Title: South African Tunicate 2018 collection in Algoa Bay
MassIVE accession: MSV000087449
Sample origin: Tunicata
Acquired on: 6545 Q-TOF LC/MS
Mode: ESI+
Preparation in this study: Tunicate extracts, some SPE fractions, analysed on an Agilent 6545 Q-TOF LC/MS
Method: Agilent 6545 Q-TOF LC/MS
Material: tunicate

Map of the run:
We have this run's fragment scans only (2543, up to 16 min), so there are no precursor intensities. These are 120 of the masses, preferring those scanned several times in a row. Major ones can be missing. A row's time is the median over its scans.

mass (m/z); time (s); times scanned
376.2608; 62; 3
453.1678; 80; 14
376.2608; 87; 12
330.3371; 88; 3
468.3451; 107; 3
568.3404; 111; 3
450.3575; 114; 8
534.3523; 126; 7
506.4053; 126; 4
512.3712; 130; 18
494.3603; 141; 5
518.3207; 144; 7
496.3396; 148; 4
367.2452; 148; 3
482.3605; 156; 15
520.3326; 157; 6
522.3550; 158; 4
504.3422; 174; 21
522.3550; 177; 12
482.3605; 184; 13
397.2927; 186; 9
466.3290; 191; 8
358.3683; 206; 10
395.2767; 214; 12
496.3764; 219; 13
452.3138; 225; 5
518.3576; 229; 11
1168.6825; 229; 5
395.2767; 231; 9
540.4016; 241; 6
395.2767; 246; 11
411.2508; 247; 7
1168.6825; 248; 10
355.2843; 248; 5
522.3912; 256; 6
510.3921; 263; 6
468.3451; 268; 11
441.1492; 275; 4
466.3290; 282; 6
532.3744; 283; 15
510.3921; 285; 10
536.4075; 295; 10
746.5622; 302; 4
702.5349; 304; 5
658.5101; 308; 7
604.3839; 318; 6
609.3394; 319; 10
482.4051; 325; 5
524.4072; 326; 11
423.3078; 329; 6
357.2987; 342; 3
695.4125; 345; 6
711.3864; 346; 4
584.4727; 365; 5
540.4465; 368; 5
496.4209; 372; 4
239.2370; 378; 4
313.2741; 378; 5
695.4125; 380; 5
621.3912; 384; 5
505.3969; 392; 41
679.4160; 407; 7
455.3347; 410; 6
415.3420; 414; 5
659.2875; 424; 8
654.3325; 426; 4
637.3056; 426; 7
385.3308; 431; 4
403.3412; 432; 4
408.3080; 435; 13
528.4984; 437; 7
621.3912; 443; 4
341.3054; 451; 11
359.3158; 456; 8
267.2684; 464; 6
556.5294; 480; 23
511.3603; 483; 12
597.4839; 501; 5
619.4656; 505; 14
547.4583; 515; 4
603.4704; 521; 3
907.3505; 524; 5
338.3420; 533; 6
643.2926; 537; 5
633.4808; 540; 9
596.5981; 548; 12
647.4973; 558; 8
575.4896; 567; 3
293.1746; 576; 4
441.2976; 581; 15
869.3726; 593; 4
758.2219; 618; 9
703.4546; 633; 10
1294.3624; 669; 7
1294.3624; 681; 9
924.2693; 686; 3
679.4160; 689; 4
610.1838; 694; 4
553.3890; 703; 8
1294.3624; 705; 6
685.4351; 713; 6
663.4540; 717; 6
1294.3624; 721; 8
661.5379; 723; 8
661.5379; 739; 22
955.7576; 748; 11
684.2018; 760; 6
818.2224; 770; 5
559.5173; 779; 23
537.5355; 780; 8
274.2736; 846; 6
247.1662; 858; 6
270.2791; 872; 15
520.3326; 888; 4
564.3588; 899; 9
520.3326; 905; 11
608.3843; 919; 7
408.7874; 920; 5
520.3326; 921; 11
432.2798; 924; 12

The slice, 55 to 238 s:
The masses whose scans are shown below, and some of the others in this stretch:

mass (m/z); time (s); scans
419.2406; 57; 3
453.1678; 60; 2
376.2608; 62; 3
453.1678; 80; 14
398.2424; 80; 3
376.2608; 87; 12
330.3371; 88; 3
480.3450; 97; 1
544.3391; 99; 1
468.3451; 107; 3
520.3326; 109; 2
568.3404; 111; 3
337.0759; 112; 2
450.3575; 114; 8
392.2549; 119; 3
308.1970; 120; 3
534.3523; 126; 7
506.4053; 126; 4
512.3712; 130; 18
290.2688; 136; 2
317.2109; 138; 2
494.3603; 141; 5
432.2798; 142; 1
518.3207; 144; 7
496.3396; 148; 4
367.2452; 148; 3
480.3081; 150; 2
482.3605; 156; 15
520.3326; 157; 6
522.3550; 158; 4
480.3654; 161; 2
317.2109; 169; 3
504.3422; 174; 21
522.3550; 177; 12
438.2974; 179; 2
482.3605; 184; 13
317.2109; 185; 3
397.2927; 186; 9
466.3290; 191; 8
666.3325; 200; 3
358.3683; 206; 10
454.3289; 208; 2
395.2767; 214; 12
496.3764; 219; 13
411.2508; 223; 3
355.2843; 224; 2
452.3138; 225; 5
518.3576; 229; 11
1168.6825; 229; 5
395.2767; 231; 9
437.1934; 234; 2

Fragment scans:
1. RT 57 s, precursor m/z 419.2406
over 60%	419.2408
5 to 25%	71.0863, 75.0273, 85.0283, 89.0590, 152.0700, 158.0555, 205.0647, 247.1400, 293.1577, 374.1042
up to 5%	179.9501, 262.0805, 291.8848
Tentative composition C22H36NaO6+. Another ion of the same compound would help confirm this.

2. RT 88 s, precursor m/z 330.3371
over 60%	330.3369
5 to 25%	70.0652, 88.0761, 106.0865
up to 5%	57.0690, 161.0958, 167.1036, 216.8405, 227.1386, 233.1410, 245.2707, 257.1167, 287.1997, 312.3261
Tentative composition C20H44NO2+. Confidence 0.81.
Fragment ions:
- 330.3369 C20H44NO2+ (precursor)
- 312.3261 C20H42NO+ (loss of H2O)
- 106.0865 C4H12NO2+
- 88.0761 C4H10NO+
- 70.0652 C4H8N+
- 57.0690 C4H9+
Chance of each structure:
- 2-[hexadecyl(2-hydroxyethyl)amino]ethanol, CCCCCCCCCCCCCCCCN(CCO)CCO as [M+H]+ 17%
- eicosanoate, CCCCCCCCCCCCCCCCCCCC(=O)O as [M+NH4]+ 3%
- none of these 80%

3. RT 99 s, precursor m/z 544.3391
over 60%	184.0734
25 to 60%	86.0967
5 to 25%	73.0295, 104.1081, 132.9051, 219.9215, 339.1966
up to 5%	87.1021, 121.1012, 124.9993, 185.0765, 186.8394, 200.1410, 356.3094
LPC 20:4, C28H50NO7P, [M+H]+; lysophosphatidylcholine by its class-specific fragments.
Fragment ions:
- 184.0734 C5H15NO4P+
- 124.9993 C2H6O4P+
- 121.1012 C9H13+
- 86.0967 C5H12N+

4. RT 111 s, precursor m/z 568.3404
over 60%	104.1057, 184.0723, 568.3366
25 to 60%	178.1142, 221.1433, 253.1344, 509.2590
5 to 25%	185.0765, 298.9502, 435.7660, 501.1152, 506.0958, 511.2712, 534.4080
LPC 22:6, C30H50NO7P, [M+H]+; lysophosphatidylcholine by its class-specific fragments.
Fragment ions:
- 568.3366 C30H51NO7P+ (precursor)
- 184.0723 C5H15NO4P+

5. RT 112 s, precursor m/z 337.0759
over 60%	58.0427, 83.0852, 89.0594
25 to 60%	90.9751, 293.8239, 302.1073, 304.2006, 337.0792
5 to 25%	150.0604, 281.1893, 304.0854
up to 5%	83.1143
Fragments with one fitting formula: 89.0594 C4H9O2+, 83.0852 C6H11+. Possible markers: 89.0594 (polyethylene glycol unit).

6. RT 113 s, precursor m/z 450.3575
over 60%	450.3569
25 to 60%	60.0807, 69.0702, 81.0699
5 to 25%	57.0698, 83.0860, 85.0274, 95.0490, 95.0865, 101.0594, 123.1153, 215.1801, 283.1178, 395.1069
The ion is C27H48NO4+. Confidence 0.98.
Fragment ions:
- 450.3569 C27H48NO4+ (precursor)
- 215.1801 C16H23+
- 101.0594 C5H9O2+
- 95.0490 C6H7O+
- 85.0274 C4H5O2+
- 83.0860 C6H11+
- 81.0699 C6H9+
- 69.0702 C5H9+
- 60.0807 C3H10N+
- 57.0698 C4H9+

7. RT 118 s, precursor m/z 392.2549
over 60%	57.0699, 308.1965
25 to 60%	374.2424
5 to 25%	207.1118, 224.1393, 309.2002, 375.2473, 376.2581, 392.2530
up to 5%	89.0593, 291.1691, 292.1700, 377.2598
C21H34N3O4+; most likely C21H33N3O4 as [M+H]+. No structure assigned. Confidence 0.75.
Fragment ions:
- 392.2530 C21H34N3O4+ (precursor)
- 374.2424 C21H32N3O3+ (loss of H2O)
- 308.1965 C16H26N3O3+ (loss of C5H8O)
- 291.1691 C16H23N2O3+
- 224.1393 C11H18N3O2+
- 207.1118 C11H15N2O2+
- 57.0699 C4H9+
Chance of each structure for C21H33N3O4 [M+H]+:
- CC(C)(C)C(=O)Nc1cc(NC(=O)C(C)(C)C)c(O)c(NC(=O)C(C)(C)C)c1 (in silico) 19%
- none of these 81%

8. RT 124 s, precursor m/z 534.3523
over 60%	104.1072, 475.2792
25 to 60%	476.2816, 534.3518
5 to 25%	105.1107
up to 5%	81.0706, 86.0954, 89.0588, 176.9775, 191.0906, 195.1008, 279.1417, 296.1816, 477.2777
C25H54NNaO7P+; most likely C25H54NO7P as [M+Na]+. No structure assigned. Confidence 0.94. Likely class: Glycerophospholipids.
Fragment ions:
- 534.3518 C25H54NNaO7P+ (precursor)
- 475.2792 C22H45NaO7P+ (loss of C3H9N)
- 195.1008 C11H15O3+
- 104.1072 C5H14NO+

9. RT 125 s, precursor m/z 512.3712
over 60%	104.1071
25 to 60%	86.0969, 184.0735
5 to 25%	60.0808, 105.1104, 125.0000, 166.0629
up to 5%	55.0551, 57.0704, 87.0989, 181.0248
Comes out with scan 8, and the two masses fit one molecule, C25H54NO7P, as [M+Na]+ there and [M+H]+ here. The ion is then C25H55NO7P+.
Fragment ions:
- 184.0735 C5H15NO4P+
- 166.0629 C5H13NO3P+
- 125.0000 C2H6O4P+
- 104.1071 C5H14NO+
- 86.0969 C5H12N+
- 60.0808 C3H10N+

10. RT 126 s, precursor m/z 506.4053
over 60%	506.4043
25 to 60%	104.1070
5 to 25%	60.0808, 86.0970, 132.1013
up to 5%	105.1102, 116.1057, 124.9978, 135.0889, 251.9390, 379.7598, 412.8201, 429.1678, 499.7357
Fragments with one fitting formula: 132.1013 C6H14NO2+, 104.1070 C5H14NO+, 60.0808 C3H10N+. Possible markers: 104.1070 (choline). Tentative formulas, best first: C27H56NO7+, score 0.63.

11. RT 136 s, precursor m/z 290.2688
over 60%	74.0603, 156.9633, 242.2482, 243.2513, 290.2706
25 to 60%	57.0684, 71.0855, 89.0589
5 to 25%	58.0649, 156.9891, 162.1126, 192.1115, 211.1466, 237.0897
Fragments with one fitting formula: 162.1126 C7H16NO3+, 74.0603 C3H8NO+, 71.0855 C5H11+, 58.0649 C3H8N+.

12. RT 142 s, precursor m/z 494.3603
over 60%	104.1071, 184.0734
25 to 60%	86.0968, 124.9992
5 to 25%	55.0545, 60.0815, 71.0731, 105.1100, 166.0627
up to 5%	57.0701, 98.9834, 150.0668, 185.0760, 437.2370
[M+H]+ of LPC O-17:1, C25H52NO6P. Confidence 0.95.
Fragment ions:
- 184.0734 C5H15NO4P+
- 166.0627 C5H13NO3P+
- 124.9992 C2H6O4P+
- 104.1071 C5H14NO+
- 98.9834 H4O4P+
- 86.0968 C5H12N+
- 60.0815 C3H10N+
- 57.0701 C4H9+
- 55.0545 C4H7+

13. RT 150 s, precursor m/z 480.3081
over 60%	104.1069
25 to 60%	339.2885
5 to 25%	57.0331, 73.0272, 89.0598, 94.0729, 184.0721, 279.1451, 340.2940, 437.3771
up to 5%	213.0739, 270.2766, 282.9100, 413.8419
The ion is C23H47NO7P+. Confidence 0.96. Likely class: Glycerophospholipids.
Fragment ions:
- 339.2885 C21H39O3+
- 184.0721 C5H15NO4P+
- 104.1069 C5H14NO+
- 89.0598 C4H9O2+
- 57.0331 C3H5O+

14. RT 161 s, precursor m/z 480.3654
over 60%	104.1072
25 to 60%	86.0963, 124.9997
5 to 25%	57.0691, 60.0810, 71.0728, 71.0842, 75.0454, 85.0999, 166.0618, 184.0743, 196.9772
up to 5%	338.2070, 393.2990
The ion is C26H51NNaO5+. Another ion of the same compound would help confirm this. Confidence 0.91.
Fragment ions:
- 104.1072 C5H14NO+
- 86.0963 C5H12N+
- 60.0810 C3H10N+
- 57.0691 C4H9+

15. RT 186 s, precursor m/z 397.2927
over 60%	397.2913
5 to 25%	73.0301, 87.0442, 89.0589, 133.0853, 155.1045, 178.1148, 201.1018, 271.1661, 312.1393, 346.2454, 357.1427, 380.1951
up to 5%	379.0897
Fragments with one fitting formula: 133.0853 C6H13O3+, 87.0442 C4H7O2+. Possible markers: 133.0853 (polyethylene glycol unit).

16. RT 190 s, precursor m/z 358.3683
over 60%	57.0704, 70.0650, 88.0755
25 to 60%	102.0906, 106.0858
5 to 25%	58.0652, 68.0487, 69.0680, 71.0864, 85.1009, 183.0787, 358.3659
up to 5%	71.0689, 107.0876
The ion is C22H48NO2+. Confidence 1.00.
Fragment ions:
- 358.3659 C22H48NO2+ (precursor)
- 85.1009 C6H13+
- 71.0864 C5H11+
- 57.0704 C4H9+

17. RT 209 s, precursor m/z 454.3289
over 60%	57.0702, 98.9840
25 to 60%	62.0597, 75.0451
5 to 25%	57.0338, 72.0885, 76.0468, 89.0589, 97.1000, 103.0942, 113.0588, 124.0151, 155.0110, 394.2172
Tentative composition C22H49NO6P+. Confidence 0.84.
Fragment ions:
- 155.0110 C3H8O5P+
- 124.0151 C2H7NO3P+
- 113.0588 C6H9O2+
- 98.9840 H4O4P+
- 62.0597 C2H8NO+
- 57.0702 C4H9+
- 57.0338 C3H5O+

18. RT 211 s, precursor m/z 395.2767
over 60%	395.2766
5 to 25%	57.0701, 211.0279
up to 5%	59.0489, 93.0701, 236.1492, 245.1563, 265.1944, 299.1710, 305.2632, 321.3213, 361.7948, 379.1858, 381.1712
Fragments with one fitting formula: 93.0701 C7H9+, 59.0489 C3H7O+, 57.0701 C4H9+.

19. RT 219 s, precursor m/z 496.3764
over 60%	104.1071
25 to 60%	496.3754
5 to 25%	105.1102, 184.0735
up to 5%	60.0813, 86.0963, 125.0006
Likely the lipid LPC O-17:0 (C25H54NO6P, [M+H]+). Confidence 0.79.
Fragment ions:
- 496.3754 C25H55NO6P+ (precursor)
- 184.0735 C5H15NO4P+
- 104.1071 C5H14NO+

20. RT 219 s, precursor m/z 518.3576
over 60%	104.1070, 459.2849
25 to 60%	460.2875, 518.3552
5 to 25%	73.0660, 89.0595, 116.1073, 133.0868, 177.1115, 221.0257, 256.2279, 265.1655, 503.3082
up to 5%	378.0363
Likely the lipid LPC O-17:0 (C25H54NO6P, [M+Na]+). Confidence 0.72.
Fragment ions:
- 518.3552 C25H54NNaO6P+ (precursor)
- 459.2849 C22H45NaO6P+ (loss of C3H9N)
- 116.1073 C6H14NO+
- 104.1070 C5H14NO+

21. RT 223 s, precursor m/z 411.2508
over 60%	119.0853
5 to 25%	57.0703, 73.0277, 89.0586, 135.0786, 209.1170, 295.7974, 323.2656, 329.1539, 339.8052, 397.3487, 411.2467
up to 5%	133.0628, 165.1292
Tentative composition C24H36NaO4+. Confidence 0.64.
Fragment ions:
- 411.2467 C24H36NaO4+ (precursor)
- 209.1170 C12H17O3+
- 135.0786 C7H12NaO+
- 119.0853 C9H11+
- 73.0277 C3H5O2+
- 57.0703 C4H9+

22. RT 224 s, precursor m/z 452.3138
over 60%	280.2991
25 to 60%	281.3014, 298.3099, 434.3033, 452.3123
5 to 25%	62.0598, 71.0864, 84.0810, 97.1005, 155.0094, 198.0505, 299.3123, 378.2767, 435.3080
A weak lead: LPE O-17:1, C22H46NO6P, [M+H]+. Confidence 0.61.
Fragment ions:
- 452.3123 C22H47NO6P+ (precursor)
- 434.3033 C22H45NO5P+ (loss of H2O)
- 378.2767 C19H41NO4P+ (loss of C3H6O2)
- 298.3099 C19H40NO+
- 280.2991 C19H38N+
- 155.0094 C3H8O5P+
- 97.1005 C7H13+
- 84.0810 C5H10N+
- 71.0864 C5H11+
- 62.0598 C2H8NO+

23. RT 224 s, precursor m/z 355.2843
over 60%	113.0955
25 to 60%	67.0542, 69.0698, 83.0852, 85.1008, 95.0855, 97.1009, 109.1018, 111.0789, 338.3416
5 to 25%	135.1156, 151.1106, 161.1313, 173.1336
The ion is C21H39O4+. Confidence 0.98.
Fragment ions:
- 161.1313 C12H17+
- 151.1106 C10H15O+
- 113.0955 C7H13O+
- 109.1018 C8H13+
- 97.1009 C7H13+
- 95.0855 C7H11+
- 85.1008 C6H13+
- 83.0852 C6H11+
- 69.0698 C5H9+
- 67.0542 C5H7+

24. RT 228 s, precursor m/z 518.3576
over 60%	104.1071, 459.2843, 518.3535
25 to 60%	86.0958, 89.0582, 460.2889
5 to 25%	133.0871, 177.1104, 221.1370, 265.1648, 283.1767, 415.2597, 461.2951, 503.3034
Losses from the precursor: C3H9N to 459.2843. Fragments with one fitting formula: 104.1071 C5H14NO+, 86.0958 C5H12N+. Possible markers: 104.1071 (choline), 86.0958 (leucine or isoleucine immonium).

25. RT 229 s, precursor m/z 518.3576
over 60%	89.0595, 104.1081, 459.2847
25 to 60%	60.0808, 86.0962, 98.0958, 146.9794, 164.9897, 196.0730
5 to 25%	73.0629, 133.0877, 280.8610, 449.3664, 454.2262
The ion is C25H54NNaO6P+. Confidence 0.95. Likely class: Glycerophospholipids.
Fragment ions:
- 459.2847 C22H45NaO6P+ (loss of C3H9N)
- 98.0958 C6H12N+
- 86.0962 C5H12N+
- 60.0808 C3H10N+

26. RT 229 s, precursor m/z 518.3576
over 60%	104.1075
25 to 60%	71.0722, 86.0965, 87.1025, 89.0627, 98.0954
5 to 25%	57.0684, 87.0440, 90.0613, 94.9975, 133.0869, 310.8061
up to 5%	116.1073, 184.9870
Tentative composition C25H54NNaO6P+. Confidence 0.53.
Fragment ions:
- 116.1073 C6H14NO+
- 104.1075 C5H14NO+
- 98.0954 C6H12N+
- 87.0440 C4H7O2+
- 86.0965 C5H12N+
Chance of each structure for C25H54NO6P [M+Na]+:
- 1-O-Hexadecyl-2-O-methyl-rac-glycero-3-phosphocholine, CCCCCCCCCCCCCCCCOCC(COP(=O)([O-])OCC[N+](C)(C)C)OC 26%
- none of these 74%

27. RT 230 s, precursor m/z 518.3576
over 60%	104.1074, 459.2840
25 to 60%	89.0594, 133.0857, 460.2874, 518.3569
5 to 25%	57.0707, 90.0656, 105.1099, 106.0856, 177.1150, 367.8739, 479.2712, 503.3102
Likely the lipid LPC O-17:0 (C25H54NO6P, [M+Na]+). Confidence 0.72.
Fragment ions:
- 518.3569 C25H54NNaO6P+ (precursor)
- 459.2840 C22H45NaO6P+ (loss of C3H9N)
- 106.0856 C4H12NO2+
- 104.1074 C5H14NO+
- 57.0707 C4H9+

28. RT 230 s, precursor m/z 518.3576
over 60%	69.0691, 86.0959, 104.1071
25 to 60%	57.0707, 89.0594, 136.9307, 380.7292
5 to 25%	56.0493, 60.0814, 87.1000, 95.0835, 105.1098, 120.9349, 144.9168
A weak lead: LPC O-17:0, C25H54NO6P, [M+Na]+. Confidence 0.54.
Fragment ions:
- 104.1071 C5H14NO+
- 86.0959 C5H12N+
- 69.0691 C5H9+
- 60.0814 C3H10N+
- 57.0707 C4H9+
- 56.0493 C3H6N+

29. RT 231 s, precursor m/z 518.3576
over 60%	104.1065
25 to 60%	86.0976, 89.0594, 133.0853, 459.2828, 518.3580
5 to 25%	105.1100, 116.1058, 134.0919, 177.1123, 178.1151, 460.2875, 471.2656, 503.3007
Likely the lipid LPC O-17:0 (C25H54NO6P, [M+Na]+). Confidence 0.71.
Fragment ions:
- 518.3580 C25H54NNaO6P+ (precursor)
- 459.2828 C22H45NaO6P+ (loss of C3H9N)
- 116.1058 C6H14NO+
- 104.1065 C5H14NO+

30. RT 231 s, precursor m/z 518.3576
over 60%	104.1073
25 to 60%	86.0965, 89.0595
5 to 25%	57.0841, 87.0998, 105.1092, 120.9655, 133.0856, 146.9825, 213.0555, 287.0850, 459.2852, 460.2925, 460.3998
A weak lead: LPC O-17:0, C25H54NO6P, [M+Na]+. Confidence 0.53.
Fragment ions:
- 459.2852 C22H45NaO6P+ (loss of C3H9N)
- 146.9825 C2H5NaO4P+
- 104.1073 C5H14NO+
- 86.0965 C5H12N+

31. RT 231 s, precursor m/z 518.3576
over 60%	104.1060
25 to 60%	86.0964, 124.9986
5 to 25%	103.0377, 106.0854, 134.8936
A weak lead: LPC O-17:0, C25H54NO6P, [M+Na]+. A better scan would help confirm this. Confidence 0.69.
Fragment ions:
- 106.0854 C4H12NO2+
- 104.1060 C5H14NO+
- 86.0964 C5H12N+

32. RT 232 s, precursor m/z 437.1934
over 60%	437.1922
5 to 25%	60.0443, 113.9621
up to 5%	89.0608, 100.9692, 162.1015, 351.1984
Tentative composition C24H30NaO6+. A better scan would help confirm this.

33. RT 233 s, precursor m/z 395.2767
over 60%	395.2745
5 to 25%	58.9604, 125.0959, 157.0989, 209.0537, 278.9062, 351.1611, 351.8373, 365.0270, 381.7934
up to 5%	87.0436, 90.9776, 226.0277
Fragments with one fitting formula: 125.0959 C8H13O+, 87.0436 C4H7O2+.

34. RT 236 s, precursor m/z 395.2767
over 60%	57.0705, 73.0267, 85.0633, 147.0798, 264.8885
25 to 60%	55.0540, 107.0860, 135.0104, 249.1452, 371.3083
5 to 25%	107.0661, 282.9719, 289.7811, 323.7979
Fragments with one fitting formula: 147.0798 C10H11O+, 55.0540 C4H7+.

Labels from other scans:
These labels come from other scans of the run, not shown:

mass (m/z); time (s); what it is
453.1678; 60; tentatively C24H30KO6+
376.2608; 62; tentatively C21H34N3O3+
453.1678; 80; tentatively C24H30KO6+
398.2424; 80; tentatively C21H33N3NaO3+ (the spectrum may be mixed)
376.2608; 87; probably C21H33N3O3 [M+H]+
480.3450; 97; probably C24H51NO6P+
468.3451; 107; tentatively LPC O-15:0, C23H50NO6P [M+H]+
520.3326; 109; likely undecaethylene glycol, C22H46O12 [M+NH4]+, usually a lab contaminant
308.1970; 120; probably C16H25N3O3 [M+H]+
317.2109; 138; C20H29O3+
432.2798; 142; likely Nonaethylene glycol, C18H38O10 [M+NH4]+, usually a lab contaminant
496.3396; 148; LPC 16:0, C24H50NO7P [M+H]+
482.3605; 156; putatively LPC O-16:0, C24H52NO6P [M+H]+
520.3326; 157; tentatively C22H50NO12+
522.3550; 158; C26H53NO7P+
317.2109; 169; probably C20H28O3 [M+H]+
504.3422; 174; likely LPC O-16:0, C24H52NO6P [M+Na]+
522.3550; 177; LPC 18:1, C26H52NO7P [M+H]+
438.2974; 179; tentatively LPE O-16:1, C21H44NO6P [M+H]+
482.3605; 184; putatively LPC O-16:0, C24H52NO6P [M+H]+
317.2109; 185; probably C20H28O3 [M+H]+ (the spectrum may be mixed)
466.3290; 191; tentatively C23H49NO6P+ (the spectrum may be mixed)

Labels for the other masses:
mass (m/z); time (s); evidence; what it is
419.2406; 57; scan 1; tentatively C22H36NaO6+
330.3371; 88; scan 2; tentatively C20H44NO2+
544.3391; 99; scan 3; LPC 20:4, C28H50NO7P [M+H]+
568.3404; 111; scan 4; LPC 22:6, C30H50NO7P [M+H]+
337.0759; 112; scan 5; not assigned
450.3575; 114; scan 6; C27H48NO4+
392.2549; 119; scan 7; probably C21H33N3O4 [M+H]+
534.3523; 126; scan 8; probably C25H54NO7P [M+Na]+
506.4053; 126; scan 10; not assigned
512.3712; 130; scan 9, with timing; probably [M+H]+ of the molecule that gives 534.3523 (C25H54NO7P)
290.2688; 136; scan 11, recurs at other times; not assigned (perhaps background, or a peak's tail)
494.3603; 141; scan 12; LPC O-17:1, C25H52NO6P [M+H]+
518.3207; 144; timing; probably [M+Na]+ of the molecule that gives 496.3396 (LPC 16:0)
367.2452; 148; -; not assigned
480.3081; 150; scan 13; C23H47NO7P+
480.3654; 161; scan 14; probably C26H51NNaO5+
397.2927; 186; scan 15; not assigned
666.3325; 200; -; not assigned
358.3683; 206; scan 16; C22H48NO2+
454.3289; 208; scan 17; tentatively C22H49NO6P+
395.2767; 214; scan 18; not assigned
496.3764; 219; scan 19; likely LPC O-17:0, C25H54NO6P [M+H]+
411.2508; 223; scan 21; tentatively C24H36NaO4+
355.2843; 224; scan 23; C21H39O4+
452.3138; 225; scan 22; tentatively LPE O-17:1, C22H46NO6P [M+H]+
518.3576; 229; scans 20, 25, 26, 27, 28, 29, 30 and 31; likely LPC O-17:0, C25H54NO6P [M+Na]+
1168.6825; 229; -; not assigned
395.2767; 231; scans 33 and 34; not assigned
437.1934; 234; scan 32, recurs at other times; tentatively C24H30NaO6+ (perhaps background, or a peak's tail)

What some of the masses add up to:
- At 126 s, 2 masses probably come from one molecule, C25H54NO7P: 534.3523 [M+Na]+ and 512.3712 [M+H]+.
- At 148 s, 2 masses probably come from one molecule, LPC 16:0 (C24H50NO7P): 496.3396 [M+H]+ and 518.3207 [M+Na]+.